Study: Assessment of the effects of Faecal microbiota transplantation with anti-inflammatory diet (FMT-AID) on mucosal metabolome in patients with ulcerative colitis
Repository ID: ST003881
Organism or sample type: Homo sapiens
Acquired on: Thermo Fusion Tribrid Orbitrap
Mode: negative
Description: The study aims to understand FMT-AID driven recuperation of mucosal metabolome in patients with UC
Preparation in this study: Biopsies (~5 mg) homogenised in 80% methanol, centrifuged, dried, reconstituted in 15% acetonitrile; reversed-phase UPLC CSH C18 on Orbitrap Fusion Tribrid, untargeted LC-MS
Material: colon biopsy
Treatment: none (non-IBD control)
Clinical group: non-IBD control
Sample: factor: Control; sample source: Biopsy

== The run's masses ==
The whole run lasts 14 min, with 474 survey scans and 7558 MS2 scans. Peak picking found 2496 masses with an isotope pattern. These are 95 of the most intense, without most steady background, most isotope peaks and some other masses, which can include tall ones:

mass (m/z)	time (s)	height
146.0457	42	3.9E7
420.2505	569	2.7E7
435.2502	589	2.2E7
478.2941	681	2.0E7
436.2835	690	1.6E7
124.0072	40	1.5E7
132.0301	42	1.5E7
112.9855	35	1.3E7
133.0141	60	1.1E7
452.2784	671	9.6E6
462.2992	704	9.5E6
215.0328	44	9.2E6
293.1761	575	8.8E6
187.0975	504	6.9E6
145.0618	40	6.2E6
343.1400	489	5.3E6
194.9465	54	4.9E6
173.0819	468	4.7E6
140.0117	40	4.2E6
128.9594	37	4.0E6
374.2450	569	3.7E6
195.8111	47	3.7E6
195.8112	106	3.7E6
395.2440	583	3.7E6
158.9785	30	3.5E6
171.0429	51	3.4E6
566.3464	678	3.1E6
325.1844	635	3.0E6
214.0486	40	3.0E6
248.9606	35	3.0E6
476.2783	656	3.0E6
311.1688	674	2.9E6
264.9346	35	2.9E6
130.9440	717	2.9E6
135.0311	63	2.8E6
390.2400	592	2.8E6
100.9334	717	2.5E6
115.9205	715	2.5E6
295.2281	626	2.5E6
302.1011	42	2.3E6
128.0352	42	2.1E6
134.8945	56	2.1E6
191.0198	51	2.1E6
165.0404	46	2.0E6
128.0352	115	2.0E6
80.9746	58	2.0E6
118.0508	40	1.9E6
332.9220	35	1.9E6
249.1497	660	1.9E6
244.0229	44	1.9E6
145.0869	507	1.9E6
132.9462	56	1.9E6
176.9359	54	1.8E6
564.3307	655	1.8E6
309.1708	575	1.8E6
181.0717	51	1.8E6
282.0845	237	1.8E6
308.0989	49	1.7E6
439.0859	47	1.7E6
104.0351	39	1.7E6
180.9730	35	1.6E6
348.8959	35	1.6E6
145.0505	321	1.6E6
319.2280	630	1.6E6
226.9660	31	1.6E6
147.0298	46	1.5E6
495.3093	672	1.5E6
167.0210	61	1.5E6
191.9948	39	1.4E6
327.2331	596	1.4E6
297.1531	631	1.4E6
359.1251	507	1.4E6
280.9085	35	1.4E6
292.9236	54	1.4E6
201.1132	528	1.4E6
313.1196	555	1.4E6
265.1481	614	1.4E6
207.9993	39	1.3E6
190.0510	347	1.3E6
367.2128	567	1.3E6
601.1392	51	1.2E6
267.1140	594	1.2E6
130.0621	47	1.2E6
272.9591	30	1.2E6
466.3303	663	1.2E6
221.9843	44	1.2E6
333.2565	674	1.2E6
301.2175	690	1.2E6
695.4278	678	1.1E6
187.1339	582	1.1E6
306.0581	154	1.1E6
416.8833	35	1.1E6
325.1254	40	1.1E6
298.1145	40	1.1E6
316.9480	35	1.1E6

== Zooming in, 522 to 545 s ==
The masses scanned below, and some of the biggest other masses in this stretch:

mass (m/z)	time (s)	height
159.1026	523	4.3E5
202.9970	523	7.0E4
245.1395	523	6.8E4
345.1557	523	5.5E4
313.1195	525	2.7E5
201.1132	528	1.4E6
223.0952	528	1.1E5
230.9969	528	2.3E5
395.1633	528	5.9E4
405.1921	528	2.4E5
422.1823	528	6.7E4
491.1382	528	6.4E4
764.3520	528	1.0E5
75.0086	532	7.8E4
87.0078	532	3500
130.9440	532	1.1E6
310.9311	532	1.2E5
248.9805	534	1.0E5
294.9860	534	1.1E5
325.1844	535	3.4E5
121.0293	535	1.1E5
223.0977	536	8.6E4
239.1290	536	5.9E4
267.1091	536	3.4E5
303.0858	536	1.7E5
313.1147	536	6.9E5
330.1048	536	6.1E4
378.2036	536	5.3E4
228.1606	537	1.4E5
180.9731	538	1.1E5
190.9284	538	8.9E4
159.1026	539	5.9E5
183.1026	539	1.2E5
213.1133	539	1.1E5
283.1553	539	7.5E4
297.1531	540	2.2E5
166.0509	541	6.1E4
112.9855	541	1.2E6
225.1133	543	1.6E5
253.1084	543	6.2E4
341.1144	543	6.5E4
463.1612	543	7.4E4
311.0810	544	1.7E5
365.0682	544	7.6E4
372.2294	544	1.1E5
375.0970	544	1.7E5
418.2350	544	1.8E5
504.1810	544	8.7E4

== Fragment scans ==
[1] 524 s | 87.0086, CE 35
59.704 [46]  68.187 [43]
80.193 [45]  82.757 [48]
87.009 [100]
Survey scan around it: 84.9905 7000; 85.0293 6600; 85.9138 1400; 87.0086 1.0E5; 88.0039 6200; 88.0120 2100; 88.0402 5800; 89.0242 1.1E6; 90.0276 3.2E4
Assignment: The ion is C3H3O3-. May be an in-source fragment. Much of the strong signal is not assigned to this ion.

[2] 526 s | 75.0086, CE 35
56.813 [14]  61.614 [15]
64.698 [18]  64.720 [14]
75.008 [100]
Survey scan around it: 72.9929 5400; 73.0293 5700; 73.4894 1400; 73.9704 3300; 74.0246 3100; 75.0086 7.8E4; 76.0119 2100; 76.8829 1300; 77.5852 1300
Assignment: The ion is C2H3O3-. May be an in-source fragment.

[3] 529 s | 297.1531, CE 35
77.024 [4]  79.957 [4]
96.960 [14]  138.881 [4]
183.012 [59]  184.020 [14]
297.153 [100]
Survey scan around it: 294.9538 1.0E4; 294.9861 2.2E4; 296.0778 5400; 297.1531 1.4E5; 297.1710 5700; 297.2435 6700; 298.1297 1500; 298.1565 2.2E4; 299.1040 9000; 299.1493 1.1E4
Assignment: C16H25O3S-; most likely C16H26O3S as [M-H]-. No structure assigned. Likely class: Benzene and substituted derivatives.
Structure candidates for C16H26O3S [M-H]-, most likely first:
  4-decan-3-ylbenzenesulfonic acid, CCCCCCCC(CC)c1ccc(S(=O)(=O)O)cc1, p=18%
  4-decan-2-ylbenzenesulfonic acid, CCCCCCCCC(C)c1ccc(S(=O)(=O)O)cc1, p=7%
  4-decylbenzenesulfonic acid, CCCCCCCCCCc1ccc(S(=O)(=O)O)cc1, p=5%
  4-decan-5-ylbenzenesulfonic acid, CCCCCC(CCCC)c1ccc(S(=O)(=O)O)cc1, p=4%
  C10-LAS, CCCCCCC(CCC)c1ccc(S(=O)(=O)O)cc1, p=4%
  something else, p=62%
Peaks:
  m/z 77.024 C2H5O3-
  m/z 183.012 C8H7O3S-
  m/z 184.020 C8H8O3S-•
  m/z 297.153 C16H25O3S- precursor

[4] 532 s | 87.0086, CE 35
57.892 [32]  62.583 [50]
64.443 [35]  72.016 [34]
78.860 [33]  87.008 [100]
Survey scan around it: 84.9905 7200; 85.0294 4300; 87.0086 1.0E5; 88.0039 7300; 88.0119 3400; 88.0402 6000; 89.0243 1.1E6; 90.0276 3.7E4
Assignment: The ion is C3H3O3-. May be an in-source fragment. Much of the strong signal is not assigned to this ion.

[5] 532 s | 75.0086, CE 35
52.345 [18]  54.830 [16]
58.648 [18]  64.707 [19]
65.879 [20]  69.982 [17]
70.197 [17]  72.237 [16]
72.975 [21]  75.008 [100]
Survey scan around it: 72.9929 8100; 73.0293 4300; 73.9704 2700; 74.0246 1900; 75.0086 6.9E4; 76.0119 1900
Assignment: The ion is C2H3O3-. May be an in-source fragment. Much of the strong signal is not assigned to this ion.

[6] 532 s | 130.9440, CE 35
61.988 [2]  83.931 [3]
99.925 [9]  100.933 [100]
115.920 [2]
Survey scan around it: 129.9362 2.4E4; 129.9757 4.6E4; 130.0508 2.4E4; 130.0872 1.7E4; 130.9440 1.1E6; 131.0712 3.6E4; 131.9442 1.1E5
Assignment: Likely inorganic or metal-containing ion.

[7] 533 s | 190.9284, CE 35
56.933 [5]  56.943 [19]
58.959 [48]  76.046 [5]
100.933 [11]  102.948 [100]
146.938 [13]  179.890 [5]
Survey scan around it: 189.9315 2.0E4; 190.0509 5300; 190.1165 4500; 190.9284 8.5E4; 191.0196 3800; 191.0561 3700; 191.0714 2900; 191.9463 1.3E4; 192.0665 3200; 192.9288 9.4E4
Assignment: Likely inorganic or metal-containing ion.

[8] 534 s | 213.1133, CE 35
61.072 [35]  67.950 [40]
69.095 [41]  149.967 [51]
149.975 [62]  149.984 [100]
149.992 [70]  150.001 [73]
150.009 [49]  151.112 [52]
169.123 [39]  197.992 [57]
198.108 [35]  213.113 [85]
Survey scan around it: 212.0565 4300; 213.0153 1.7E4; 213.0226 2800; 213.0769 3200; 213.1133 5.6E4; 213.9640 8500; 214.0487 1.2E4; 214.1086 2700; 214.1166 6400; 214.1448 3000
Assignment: The ion is C11H17O4-. A better scan would help confirm this. Much of the strong signal is not assigned to this ion.

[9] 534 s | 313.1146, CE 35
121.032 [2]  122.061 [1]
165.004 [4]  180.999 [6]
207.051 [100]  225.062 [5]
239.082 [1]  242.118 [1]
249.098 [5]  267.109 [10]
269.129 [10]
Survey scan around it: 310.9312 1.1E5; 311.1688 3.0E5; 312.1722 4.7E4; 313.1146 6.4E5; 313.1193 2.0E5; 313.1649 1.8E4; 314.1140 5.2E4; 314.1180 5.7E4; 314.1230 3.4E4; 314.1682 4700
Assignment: Precursor loses CH2O2 to 267.109. Candidate ion formulas, none certain: C12H25O5S2-, score 0.32. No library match.

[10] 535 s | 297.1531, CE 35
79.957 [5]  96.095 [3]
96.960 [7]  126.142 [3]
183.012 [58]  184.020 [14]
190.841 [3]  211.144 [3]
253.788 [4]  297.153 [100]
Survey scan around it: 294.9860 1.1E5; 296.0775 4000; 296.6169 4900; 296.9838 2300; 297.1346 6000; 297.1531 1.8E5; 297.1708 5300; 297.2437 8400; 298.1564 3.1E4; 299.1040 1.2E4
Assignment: C16H25O3S-; most likely C16H26O3S as [M-H]-. No structure assigned. Likely class: Benzene and substituted derivatives.
Structure candidates for C16H26O3S [M-H]-, most likely first:
  4-decan-3-ylbenzenesulfonic acid, CCCCCCCC(CC)c1ccc(S(=O)(=O)O)cc1, p=18%
  4-decan-2-ylbenzenesulfonic acid, CCCCCCCCC(C)c1ccc(S(=O)(=O)O)cc1, p=7%
  4-decylbenzenesulfonic acid, CCCCCCCCCCc1ccc(S(=O)(=O)O)cc1, p=5%
  4-decan-5-ylbenzenesulfonic acid, CCCCCC(CCCC)c1ccc(S(=O)(=O)O)cc1, p=4%
  C10-LAS, CCCCCCC(CCC)c1ccc(S(=O)(=O)O)cc1, p=4%
  something else, p=62%
Peaks:
  m/z 183.012 C8H7O3S-
  m/z 184.020 C8H8O3S-•
  m/z 297.153 C16H25O3S- precursor

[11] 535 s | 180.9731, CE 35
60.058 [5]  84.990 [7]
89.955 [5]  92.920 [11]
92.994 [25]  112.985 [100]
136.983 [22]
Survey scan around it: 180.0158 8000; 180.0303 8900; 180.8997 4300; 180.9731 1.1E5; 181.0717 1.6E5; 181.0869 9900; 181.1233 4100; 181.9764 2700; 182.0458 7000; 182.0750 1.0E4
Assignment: Likely Trifluoroacetic acid, O=C(O)C(F)(F)F (C2HF3O2, [M-H+HCOONa]-). Another ion of the same compound would help confirm this. The spectrum may be mixed.
Peaks:
  m/z 84.990 CF3O- (loss of C2HNaO3)
  m/z 112.985 C2F3O2- (loss of CHNaO2)
  m/z 136.983 C2HF3NaO2- (loss of CO2)

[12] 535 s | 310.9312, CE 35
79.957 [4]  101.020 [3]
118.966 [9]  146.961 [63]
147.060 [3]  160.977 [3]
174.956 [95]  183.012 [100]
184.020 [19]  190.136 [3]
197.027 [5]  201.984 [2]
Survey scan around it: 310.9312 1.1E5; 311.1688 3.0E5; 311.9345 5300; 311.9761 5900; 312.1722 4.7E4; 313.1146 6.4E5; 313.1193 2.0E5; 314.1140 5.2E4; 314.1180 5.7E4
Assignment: Likely inorganic or metal-containing ion. The spectrum may be mixed.

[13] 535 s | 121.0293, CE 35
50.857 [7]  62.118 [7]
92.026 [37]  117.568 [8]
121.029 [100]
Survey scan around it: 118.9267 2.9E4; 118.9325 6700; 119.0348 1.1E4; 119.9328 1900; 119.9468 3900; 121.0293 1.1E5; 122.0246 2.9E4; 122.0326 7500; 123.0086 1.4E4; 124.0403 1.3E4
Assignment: C7H5O2-; most likely C7H6O2 as [M-H]-. No structure assigned. A better scan would help confirm this.
Structure candidates for C7H6O2 [M-H]-, most likely first:
  4-hydroxybenzaldehyde, O=Cc1ccc(O)cc1, p=43%
  3-Hydroxybenzaldehyde, O=Cc1cccc(O)c1, p=16%
  2-Hydroxybenzaldehyde, O=Cc1ccccc1O, p=7%
  something else, p=34%
Peaks:
  m/z 92.026 C6H4O-•
  m/z 121.029 C7H5O2- precursor

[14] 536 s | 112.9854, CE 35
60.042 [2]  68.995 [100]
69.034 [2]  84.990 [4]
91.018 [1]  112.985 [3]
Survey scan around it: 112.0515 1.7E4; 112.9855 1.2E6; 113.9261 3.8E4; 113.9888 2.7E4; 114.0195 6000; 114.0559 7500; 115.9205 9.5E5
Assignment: Likely Trifluoroacetic acid, O=C(O)C(F)(F)F (C2HF3O2, [M-H]-). Likely class: Carboxylic acids and derivatives.
Structure candidates for C2HF3O2 [M-H]-, most likely first:
  Trifluoroacetic acid, O=C(O)C(F)(F)F, p=81%
  something else, p=19%
Peaks:
  m/z 68.995 CF3- (loss of CO2)
  m/z 112.985 C2F3O2- precursor

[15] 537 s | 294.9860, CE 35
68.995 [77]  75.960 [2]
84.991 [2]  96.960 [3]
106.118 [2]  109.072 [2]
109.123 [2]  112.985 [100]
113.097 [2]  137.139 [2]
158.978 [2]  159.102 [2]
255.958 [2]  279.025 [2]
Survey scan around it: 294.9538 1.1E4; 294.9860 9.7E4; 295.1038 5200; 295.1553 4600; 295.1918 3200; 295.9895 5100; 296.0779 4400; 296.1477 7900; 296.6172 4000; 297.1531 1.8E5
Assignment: Likely inorganic or metal-containing ion.

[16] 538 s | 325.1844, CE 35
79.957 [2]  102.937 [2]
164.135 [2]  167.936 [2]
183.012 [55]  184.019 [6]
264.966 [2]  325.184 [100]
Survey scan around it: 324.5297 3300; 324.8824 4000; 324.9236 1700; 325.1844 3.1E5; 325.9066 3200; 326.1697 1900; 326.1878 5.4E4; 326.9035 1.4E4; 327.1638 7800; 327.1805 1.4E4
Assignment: C18H29O3S-; most likely C18H30O3S as [M-H]-. No structure assigned. Likely class: Benzene and substituted derivatives.
Structure candidates for C18H30O3S [M-H]-, most likely first:
  4-dodecan-2-ylbenzenesulfonic acid, CCCCCCCCCCC(C)c1ccc(S(=O)(=O)O)cc1, p=24%
  4-dodecan-3-ylbenzenesulfonic acid, CCCCCCCCCC(CC)c1ccc(S(=O)(=O)O)cc1, p=23%
  Dodecylbenzenesulfonic acid, CCCCCCCCCCCCc1ccc(S(=O)(=O)O)cc1, p=5%
  something else, p=48%
Peaks:
  m/z 183.012 C8H7O3S-
  m/z 184.019 C8H8O3S-•
  m/z 325.184 C18H29O3S- precursor

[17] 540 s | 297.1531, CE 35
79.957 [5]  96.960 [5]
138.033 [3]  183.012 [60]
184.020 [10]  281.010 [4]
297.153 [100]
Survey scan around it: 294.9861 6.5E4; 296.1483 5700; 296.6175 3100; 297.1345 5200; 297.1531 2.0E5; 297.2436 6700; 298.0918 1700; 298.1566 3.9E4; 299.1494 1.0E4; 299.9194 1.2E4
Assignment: C16H25O3S-; most likely C16H26O3S as [M-H]-. No structure assigned. Likely class: Benzene and substituted derivatives.
Structure candidates for C16H26O3S [M-H]-, most likely first:
  4-decan-3-ylbenzenesulfonic acid, CCCCCCCC(CC)c1ccc(S(=O)(=O)O)cc1, p=18%
  4-decan-2-ylbenzenesulfonic acid, CCCCCCCCC(C)c1ccc(S(=O)(=O)O)cc1, p=7%
  4-decylbenzenesulfonic acid, CCCCCCCCCCc1ccc(S(=O)(=O)O)cc1, p=5%
  4-decan-5-ylbenzenesulfonic acid, CCCCCC(CCCC)c1ccc(S(=O)(=O)O)cc1, p=4%
  C10-LAS, CCCCCCC(CCC)c1ccc(S(=O)(=O)O)cc1, p=4%
  something else, p=62%
Peaks:
  m/z 183.012 C8H7O3S-
  m/z 184.020 C8H8O3S-•
  m/z 297.153 C16H25O3S- precursor

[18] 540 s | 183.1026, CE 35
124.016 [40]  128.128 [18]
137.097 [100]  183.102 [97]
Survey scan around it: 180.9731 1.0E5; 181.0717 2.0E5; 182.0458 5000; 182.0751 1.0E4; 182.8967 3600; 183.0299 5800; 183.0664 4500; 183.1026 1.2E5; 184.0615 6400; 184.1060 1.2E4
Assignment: The ion is C10H15O3-.
Peaks:
  m/z 137.097 C9H13O- (loss of CH2O2)
  m/z 183.102 C10H15O3- precursor

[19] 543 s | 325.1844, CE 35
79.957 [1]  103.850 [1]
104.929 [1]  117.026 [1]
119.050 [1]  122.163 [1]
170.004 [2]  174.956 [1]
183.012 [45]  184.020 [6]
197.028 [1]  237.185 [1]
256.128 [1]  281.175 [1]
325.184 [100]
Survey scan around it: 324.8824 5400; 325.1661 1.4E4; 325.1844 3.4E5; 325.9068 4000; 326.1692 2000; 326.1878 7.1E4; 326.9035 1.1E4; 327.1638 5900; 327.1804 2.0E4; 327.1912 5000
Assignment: C18H29O3S-; most likely C18H30O3S as [M-H]-. No structure assigned. Likely class: Benzene and substituted derivatives.
Structure candidates for C18H30O3S [M-H]-, most likely first:
  4-dodecan-2-ylbenzenesulfonic acid, CCCCCCCCCCC(C)c1ccc(S(=O)(=O)O)cc1, p=24%
  4-dodecan-3-ylbenzenesulfonic acid, CCCCCCCCCC(CC)c1ccc(S(=O)(=O)O)cc1, p=23%
  Dodecylbenzenesulfonic acid, CCCCCCCCCCCCc1ccc(S(=O)(=O)O)cc1, p=5%
  something else, p=48%
Peaks:
  m/z 183.012 C8H7O3S-
  m/z 184.020 C8H8O3S-•
  m/z 325.184 C18H29O3S- precursor

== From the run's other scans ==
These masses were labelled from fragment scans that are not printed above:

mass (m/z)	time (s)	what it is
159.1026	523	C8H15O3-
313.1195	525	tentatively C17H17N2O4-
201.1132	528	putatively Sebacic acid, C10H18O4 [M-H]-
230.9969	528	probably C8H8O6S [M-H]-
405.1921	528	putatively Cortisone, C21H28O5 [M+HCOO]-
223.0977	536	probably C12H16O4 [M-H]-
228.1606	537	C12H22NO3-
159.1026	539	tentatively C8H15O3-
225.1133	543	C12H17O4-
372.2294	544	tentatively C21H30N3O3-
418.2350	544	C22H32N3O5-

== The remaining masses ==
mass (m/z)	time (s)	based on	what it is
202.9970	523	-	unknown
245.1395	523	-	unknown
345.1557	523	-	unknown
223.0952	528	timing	probably [M+Na-2H]- of the molecule that gives 201.1132 (putatively Sebacic acid)
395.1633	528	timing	probably [M+Cl]- of the molecule that gives 405.1921 (putatively Cortisone)
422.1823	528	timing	probably [M+NO3]- of the molecule that gives 405.1921 (putatively Cortisone)
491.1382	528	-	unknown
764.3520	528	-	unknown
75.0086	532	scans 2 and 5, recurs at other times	probably C2H3O3- (perhaps background, or a peak's tail)
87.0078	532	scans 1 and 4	probably C3H3O3- (the spectrum may be mixed)
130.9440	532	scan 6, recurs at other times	probably an inorganic or metal-containing ion (perhaps background, or a peak's tail)
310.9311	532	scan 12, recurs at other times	probably an inorganic or metal-containing ion (perhaps background, or a peak's tail)
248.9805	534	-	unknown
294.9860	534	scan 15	probably an inorganic or metal-containing ion
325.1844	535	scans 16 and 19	probably C18H30O3S [M-H]-
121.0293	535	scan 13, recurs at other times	probably C7H6O2 [M-H]- (perhaps background, or a peak's tail)
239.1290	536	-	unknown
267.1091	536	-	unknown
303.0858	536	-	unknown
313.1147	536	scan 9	unknown
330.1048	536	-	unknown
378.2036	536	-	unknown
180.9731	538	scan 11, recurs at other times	likely Trifluoroacetic acid, C2HF3O2 [M-H+HCOONa]- (the spectrum may be mixed), usually a lab contaminant (perhaps background, or a peak's tail)
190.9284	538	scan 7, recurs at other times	probably an inorganic or metal-containing ion (perhaps background, or a peak's tail)
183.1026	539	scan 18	C10H15O3-
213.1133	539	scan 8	probably C11H17O4- (the spectrum may be mixed)
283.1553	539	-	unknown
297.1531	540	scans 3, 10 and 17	probably C16H26O3S [M-H]-
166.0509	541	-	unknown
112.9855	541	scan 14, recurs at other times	likely Trifluoroacetic acid, C2HF3O2 [M-H]-, usually a lab contaminant (perhaps background, or a peak's tail)
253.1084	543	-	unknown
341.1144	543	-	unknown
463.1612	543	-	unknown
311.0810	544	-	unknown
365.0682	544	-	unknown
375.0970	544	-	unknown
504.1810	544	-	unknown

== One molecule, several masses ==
- At 528 s, 2 masses probably come from one molecule, putatively Sebacic acid (C10H18O4): 201.1132 [M-H]- and 223.0952 [M+Na-2H]-.
- At 528 s, 3 masses probably come from one molecule, putatively Cortisone (C21H28O5): 405.1921 [M+HCOO]-, 395.1633 [M+Cl]- and 422.1823 [M+NO3]-.